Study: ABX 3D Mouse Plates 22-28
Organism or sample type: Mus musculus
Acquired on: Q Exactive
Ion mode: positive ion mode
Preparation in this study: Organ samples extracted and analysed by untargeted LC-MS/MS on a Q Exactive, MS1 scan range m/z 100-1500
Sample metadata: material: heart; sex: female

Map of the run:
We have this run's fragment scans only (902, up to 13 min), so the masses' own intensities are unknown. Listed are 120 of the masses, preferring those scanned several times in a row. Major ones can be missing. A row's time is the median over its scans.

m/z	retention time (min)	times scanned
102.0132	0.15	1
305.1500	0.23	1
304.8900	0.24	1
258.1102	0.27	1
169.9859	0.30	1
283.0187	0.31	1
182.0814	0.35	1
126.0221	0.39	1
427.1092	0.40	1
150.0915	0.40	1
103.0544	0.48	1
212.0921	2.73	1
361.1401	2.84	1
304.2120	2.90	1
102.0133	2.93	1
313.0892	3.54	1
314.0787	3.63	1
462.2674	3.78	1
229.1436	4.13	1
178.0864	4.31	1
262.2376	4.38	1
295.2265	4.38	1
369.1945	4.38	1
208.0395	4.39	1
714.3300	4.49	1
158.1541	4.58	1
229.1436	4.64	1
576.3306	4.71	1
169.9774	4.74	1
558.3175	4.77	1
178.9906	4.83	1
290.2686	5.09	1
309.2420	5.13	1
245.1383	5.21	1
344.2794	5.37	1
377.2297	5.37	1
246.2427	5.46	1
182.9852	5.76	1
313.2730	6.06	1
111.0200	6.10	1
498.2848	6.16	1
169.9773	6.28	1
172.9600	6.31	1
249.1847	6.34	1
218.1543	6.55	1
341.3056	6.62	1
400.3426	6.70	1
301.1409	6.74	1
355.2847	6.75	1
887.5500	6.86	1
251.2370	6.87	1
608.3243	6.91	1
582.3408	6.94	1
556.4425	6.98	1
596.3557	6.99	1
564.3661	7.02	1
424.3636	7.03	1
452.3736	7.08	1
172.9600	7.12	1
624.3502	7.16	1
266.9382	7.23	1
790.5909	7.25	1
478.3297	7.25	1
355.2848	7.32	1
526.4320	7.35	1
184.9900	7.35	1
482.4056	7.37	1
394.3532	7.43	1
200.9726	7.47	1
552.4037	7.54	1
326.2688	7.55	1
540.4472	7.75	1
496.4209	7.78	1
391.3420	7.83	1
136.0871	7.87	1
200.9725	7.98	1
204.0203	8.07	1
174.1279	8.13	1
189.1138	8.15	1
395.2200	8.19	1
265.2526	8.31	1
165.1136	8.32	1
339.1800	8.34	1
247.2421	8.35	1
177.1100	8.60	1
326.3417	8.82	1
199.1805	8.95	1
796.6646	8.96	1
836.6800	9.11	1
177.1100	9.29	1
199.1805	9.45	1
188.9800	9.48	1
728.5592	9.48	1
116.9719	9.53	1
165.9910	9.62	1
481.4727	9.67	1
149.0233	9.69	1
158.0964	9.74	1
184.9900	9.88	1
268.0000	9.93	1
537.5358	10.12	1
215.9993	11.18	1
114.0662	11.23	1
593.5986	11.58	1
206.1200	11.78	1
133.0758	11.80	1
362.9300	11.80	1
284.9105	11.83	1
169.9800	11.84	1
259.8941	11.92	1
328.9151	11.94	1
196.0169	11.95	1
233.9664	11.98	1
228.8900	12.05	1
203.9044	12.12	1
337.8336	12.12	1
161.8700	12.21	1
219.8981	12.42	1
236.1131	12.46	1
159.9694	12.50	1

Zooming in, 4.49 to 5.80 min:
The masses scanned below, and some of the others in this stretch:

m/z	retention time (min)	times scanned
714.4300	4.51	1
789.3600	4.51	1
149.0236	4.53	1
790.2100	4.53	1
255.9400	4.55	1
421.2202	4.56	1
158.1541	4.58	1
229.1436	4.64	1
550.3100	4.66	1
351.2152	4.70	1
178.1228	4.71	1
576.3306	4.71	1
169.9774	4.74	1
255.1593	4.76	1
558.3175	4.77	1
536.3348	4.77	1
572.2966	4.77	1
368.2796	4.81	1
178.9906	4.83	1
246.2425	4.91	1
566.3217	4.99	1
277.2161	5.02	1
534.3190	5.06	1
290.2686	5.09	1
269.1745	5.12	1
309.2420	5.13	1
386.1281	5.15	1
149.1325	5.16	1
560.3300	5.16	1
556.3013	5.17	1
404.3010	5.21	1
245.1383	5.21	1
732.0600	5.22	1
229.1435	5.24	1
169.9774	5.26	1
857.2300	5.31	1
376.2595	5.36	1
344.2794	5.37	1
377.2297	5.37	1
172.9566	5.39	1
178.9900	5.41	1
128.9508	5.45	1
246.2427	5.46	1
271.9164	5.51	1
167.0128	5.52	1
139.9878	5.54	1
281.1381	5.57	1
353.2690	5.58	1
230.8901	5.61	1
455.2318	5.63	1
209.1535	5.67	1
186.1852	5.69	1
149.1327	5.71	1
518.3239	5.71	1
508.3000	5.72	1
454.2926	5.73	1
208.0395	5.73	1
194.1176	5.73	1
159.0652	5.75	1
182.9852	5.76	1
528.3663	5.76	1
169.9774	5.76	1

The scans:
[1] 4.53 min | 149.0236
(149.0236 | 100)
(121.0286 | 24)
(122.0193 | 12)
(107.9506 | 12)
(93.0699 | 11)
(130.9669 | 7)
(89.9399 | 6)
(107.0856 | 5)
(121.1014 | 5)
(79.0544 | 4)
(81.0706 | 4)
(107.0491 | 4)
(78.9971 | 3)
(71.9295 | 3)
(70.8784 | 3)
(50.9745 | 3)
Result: Best ion formula, uncertain: C8H5O3+.

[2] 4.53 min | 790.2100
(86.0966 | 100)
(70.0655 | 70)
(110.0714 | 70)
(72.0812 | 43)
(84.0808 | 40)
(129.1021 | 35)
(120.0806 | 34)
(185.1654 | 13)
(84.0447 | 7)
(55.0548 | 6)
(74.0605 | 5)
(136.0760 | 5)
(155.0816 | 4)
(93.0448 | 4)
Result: Small ions: 129.1021 C6H13N2O+, 120.0806 C8H10N+, 110.0714 C5H8N3+, 86.0966 C5H12N+, 84.0808 C5H10N+, 84.0447 C4H6NO+, 72.0812 C4H10N+, 70.0655 C4H8N+, 55.0548 C4H7+. Possible markers: 120.0806 (phenylalanine immonium), 110.0714 (histidine immonium), 86.0966 (leucine or isoleucine immonium).

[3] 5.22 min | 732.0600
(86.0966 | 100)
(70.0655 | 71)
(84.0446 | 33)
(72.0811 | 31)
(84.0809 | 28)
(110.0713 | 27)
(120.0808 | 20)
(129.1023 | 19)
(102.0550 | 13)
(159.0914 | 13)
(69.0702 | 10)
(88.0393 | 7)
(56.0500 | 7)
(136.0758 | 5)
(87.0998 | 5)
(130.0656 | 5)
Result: Small ions: 159.0914 C10H11N2+, 136.0758 C8H10NO+, 129.1023 C6H13N2O+, 120.0808 C8H10N+, 110.0713 C5H8N3+, 102.0550 C4H8NO2+, 88.0393 C3H6NO2+, 86.0966 C5H12N+, 84.0809 C5H10N+, 84.0446 C4H6NO+, 72.0811 C4H10N+, 70.0655 C4H8N+, 69.0702 C5H9+, 56.0500 C3H6N+. Possible markers: 120.0808 (phenylalanine immonium), 110.0713 (histidine immonium), 86.0966 (leucine or isoleucine immonium).

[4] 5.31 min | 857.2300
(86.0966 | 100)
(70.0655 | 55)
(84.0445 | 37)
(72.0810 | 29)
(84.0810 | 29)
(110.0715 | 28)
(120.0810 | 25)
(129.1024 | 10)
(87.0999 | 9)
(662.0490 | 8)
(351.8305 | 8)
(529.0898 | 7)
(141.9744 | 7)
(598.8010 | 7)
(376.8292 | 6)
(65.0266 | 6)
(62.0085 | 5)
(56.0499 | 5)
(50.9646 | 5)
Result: Small ions: 129.1024 C6H13N2O+, 120.0810 C8H10N+, 110.0715 C5H8N3+, 86.0966 C5H12N+, 84.0810 C5H10N+, 84.0445 C4H6NO+, 72.0810 C4H10N+, 70.0655 C4H8N+. Possible markers: 120.0810 (phenylalanine immonium), 110.0715 (histidine immonium), 86.0966 (leucine or isoleucine immonium).

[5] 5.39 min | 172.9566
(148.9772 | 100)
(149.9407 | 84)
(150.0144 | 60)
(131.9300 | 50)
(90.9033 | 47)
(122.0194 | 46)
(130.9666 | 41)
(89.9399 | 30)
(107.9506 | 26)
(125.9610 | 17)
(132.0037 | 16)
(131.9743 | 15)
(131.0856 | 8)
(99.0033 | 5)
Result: Reads as inorganic or metal-containing ion. (p = 0.80)

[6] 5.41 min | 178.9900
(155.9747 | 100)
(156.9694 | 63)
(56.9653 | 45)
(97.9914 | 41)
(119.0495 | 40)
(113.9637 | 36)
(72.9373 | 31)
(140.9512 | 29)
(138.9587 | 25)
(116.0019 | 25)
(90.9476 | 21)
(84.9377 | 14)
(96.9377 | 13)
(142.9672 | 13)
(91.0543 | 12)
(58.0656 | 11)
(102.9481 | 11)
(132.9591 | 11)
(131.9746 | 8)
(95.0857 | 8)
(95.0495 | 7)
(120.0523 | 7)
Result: Reads as inorganic or metal-containing ion. (p = 0.80)

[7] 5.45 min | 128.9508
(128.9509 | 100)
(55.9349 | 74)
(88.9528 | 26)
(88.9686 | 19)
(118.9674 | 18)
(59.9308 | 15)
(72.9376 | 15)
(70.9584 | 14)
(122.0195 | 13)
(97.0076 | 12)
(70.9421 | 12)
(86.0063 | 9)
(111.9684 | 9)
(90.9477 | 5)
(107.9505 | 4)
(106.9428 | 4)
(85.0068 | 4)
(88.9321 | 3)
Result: Reads as inorganic or metal-containing ion. (p = 0.80)

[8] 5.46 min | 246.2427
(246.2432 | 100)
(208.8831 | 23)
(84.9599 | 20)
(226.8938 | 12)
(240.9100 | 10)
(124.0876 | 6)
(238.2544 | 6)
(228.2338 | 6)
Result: Best ion formula, uncertain: C14H32NO2+.

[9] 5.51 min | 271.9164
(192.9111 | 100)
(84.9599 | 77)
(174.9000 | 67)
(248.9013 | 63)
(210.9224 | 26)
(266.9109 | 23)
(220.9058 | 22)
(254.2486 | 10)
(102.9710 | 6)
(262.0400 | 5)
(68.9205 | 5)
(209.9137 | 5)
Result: Reads as inorganic or metal-containing ion. (p = 0.80)

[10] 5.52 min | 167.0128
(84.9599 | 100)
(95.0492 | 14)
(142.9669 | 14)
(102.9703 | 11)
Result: Reads as inorganic or metal-containing ion. (p = 0.80)

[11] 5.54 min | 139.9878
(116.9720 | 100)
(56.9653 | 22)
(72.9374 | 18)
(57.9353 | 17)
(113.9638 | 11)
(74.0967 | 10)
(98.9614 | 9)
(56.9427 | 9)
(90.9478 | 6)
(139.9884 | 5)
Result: Reads as inorganic or metal-containing ion. (p = 0.80)

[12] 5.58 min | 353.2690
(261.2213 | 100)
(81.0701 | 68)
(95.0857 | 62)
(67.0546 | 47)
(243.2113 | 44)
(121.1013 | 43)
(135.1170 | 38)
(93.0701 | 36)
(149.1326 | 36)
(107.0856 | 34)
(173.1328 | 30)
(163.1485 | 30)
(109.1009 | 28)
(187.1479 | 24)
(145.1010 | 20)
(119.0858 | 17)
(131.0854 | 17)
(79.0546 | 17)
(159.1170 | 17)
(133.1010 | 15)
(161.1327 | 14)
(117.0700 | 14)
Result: A weak lead: MG 18:3, C21H36O4, [M+H]+. (p = 0.57).
Fragment ions:
67.0546 C5H7+
79.0546 C6H7+
81.0701 C6H9+
93.0701 C7H9+
95.0857 C7H11+
107.0856 C8H11+
109.1009 C8H13+
117.0700 C9H9+
119.0858 C9H11+
121.1013 C9H13+
131.0854 C10H11+
133.1010 C10H13+
135.1170 C10H15+
145.1010 C11H13+
149.1326 C11H17+
159.1170 C12H15+
161.1327 C12H17+
163.1485 C12H19+
173.1328 C13H17+
187.1479 C14H19+
243.2113 C18H27+
261.2213 C18H29O+ loss of C3H8O3

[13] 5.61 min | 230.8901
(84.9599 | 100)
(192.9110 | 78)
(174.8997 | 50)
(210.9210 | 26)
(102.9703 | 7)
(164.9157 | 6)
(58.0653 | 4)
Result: Reads as inorganic or metal-containing ion. (p = 0.80)

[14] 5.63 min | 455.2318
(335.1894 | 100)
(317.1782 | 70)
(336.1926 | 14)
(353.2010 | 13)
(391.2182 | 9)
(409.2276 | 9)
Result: Candidate ion formulas, none certain: C21H35N4O5S+ 0.09.

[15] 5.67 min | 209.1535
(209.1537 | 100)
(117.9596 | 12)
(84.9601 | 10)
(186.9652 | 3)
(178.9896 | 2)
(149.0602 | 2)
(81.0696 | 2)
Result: Reads as inorganic or metal-containing ion. (p = 0.80)

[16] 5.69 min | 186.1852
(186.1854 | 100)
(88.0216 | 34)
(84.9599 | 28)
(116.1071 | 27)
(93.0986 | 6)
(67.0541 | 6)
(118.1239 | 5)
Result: Ion formula C11H24NO+; adduct and structure open. This scan alone may not settle the call.

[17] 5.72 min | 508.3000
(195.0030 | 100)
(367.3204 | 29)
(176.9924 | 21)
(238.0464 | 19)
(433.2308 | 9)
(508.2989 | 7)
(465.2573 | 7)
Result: Best ion formula, uncertain: C22H48NNaO8P+. This scan alone may not settle the call. (p = 0.70).
Fragment ions:
176.9924 C3H7NaO5P+
195.0030 C3H9NaO6P+
238.0464 C5H14NNaO6P+
508.2989 C22H48NNaO8P+ precursor

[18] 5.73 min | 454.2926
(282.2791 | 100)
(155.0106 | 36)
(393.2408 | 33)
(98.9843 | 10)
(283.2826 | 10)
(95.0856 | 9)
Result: Probably LPE 16:0, C21H44NO7P, as [M+H]+. (p = 0.82).
Fragment ions:
95.0856 C7H11+
98.9843 H4O4P+
155.0106 C3H8O5P+
282.2791 C18H36NO+
393.2408 C19H38O6P+ loss of C2H7NO

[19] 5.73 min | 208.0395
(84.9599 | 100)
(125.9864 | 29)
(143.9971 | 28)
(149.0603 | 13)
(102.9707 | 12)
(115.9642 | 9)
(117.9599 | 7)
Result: Likely calcium adduct ion: CaC7H10N3O2+. (p = 0.80)

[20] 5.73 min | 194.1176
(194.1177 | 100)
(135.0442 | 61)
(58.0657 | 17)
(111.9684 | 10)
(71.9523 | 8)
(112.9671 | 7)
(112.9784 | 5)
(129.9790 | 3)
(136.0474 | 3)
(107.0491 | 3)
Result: C11H16NO2+; most likely C11H16NO2 as [M]+. No structure assigned. (p = 0.80).
Fragment ions:
58.0657 C3H8N+
107.0491 C7H7O+ loss of C4H9NO
135.0442 C8H7O2+ loss of C3H9N
194.1177 C11H16NO2+ precursor
Chance of each structure for C11H16NO2 [M]+:
(4-carboxyphenyl)methyl-trimethylazanium, C[N+](C)(C)Cc1ccc(C(=O)O)cc1 0.48
(3-carboxyphenyl)methyl-trimethylazanium, C[N+](C)(C)Cc1cccc(C(=O)O)c1 0.03
not listed 0.49

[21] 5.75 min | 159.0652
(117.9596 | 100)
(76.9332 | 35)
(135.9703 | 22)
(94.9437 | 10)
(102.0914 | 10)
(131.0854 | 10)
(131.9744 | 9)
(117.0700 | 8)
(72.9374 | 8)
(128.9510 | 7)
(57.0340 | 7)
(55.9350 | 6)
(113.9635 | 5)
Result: Best ion formula, uncertain: C7H11O4+. This scan alone may not settle the call. Much of the strong signal is not assigned to this ion.

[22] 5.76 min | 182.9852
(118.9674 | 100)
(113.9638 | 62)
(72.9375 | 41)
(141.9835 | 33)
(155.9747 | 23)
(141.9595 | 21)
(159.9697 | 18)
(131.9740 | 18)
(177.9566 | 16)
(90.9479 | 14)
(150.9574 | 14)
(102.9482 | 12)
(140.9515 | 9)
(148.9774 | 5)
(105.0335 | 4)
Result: Reads as inorganic or metal-containing ion. (p = 0.80)

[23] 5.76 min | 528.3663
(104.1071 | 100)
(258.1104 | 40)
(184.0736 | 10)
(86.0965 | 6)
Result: Candidate ion formulas, none certain: C25H55NO8P+ 0.57. If right, neutral C25H54NO8P, [M+H]+. Assuming C25H55NO8P+: fragment formulas: 258.1104 C8H21NO6P+, 184.0736 C5H15NO4P+, 104.1071 C5H14NO+, 86.0965 C5H12N+.

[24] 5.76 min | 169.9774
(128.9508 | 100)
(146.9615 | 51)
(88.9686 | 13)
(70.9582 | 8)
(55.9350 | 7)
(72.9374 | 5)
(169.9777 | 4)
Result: Reads as inorganic or metal-containing ion. (p = 0.80)

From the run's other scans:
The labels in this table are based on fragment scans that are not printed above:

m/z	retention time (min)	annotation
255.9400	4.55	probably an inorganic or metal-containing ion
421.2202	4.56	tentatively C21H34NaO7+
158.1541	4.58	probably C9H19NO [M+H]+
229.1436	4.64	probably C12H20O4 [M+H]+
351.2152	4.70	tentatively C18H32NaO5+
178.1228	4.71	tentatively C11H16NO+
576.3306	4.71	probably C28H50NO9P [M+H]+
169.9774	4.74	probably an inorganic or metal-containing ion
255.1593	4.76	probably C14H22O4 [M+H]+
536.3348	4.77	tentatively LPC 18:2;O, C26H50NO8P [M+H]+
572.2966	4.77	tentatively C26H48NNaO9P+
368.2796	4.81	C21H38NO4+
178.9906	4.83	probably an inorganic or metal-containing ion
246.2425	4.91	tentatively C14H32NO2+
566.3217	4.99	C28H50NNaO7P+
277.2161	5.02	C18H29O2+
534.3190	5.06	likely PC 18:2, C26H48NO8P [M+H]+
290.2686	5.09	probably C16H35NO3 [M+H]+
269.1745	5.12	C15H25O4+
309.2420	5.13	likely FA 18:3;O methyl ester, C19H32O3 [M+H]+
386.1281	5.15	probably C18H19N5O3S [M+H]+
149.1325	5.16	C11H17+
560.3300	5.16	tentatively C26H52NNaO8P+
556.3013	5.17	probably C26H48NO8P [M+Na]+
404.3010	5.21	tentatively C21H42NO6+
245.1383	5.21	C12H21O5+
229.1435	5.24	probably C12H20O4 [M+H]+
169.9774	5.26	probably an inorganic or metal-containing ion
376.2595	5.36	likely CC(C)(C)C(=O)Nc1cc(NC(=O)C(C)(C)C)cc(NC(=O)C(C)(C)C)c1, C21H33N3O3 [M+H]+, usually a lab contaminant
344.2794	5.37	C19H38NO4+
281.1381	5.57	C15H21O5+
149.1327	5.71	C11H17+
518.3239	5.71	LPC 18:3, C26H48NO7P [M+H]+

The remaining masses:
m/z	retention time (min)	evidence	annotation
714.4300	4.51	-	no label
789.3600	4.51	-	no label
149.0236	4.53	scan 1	tentatively C8H5O3+
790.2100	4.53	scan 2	no label
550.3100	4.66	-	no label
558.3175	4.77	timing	probably [M+Na]+ of the molecule that gives 536.3348 (tentatively LPC 18:2;O)
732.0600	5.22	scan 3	no label
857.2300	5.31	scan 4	no label
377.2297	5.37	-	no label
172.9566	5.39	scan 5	probably an inorganic or metal-containing ion
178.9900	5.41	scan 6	probably an inorganic or metal-containing ion
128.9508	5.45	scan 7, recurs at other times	probably an inorganic or metal-containing ion (perhaps background, or a peak's tail)
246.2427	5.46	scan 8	tentatively C14H32NO2+
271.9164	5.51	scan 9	probably an inorganic or metal-containing ion
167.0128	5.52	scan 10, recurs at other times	probably an inorganic or metal-containing ion (perhaps background, or a peak's tail)
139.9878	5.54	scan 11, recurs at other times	probably an inorganic or metal-containing ion (perhaps background, or a peak's tail)
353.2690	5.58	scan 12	tentatively MG 18:3, C21H36O4 [M+H]+
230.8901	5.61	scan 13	probably an inorganic or metal-containing ion
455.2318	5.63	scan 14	no label
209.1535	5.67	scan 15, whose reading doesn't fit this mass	no label
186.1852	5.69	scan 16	probably C11H24NO+
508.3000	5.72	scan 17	tentatively C22H48NNaO8P+
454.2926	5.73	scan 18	likely LPE 16:0, C21H44NO7P [M+H]+
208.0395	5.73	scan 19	probably a calcium adduct ion
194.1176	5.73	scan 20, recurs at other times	probably C11H16NO2 [M]+ (perhaps background, or a peak's tail)
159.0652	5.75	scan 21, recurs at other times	tentatively C7H11O4+ (the spectrum may be mixed) (perhaps background, or a peak's tail)
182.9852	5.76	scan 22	probably an inorganic or metal-containing ion
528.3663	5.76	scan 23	no label
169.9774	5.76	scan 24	probably an inorganic or metal-containing ion

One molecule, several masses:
- At 4.77 min, 2 masses probably come from one molecule, tentatively LPC 18:2;O (C26H50NO8P): 536.3348 [M+H]+ and 558.3175 [M+Na]+.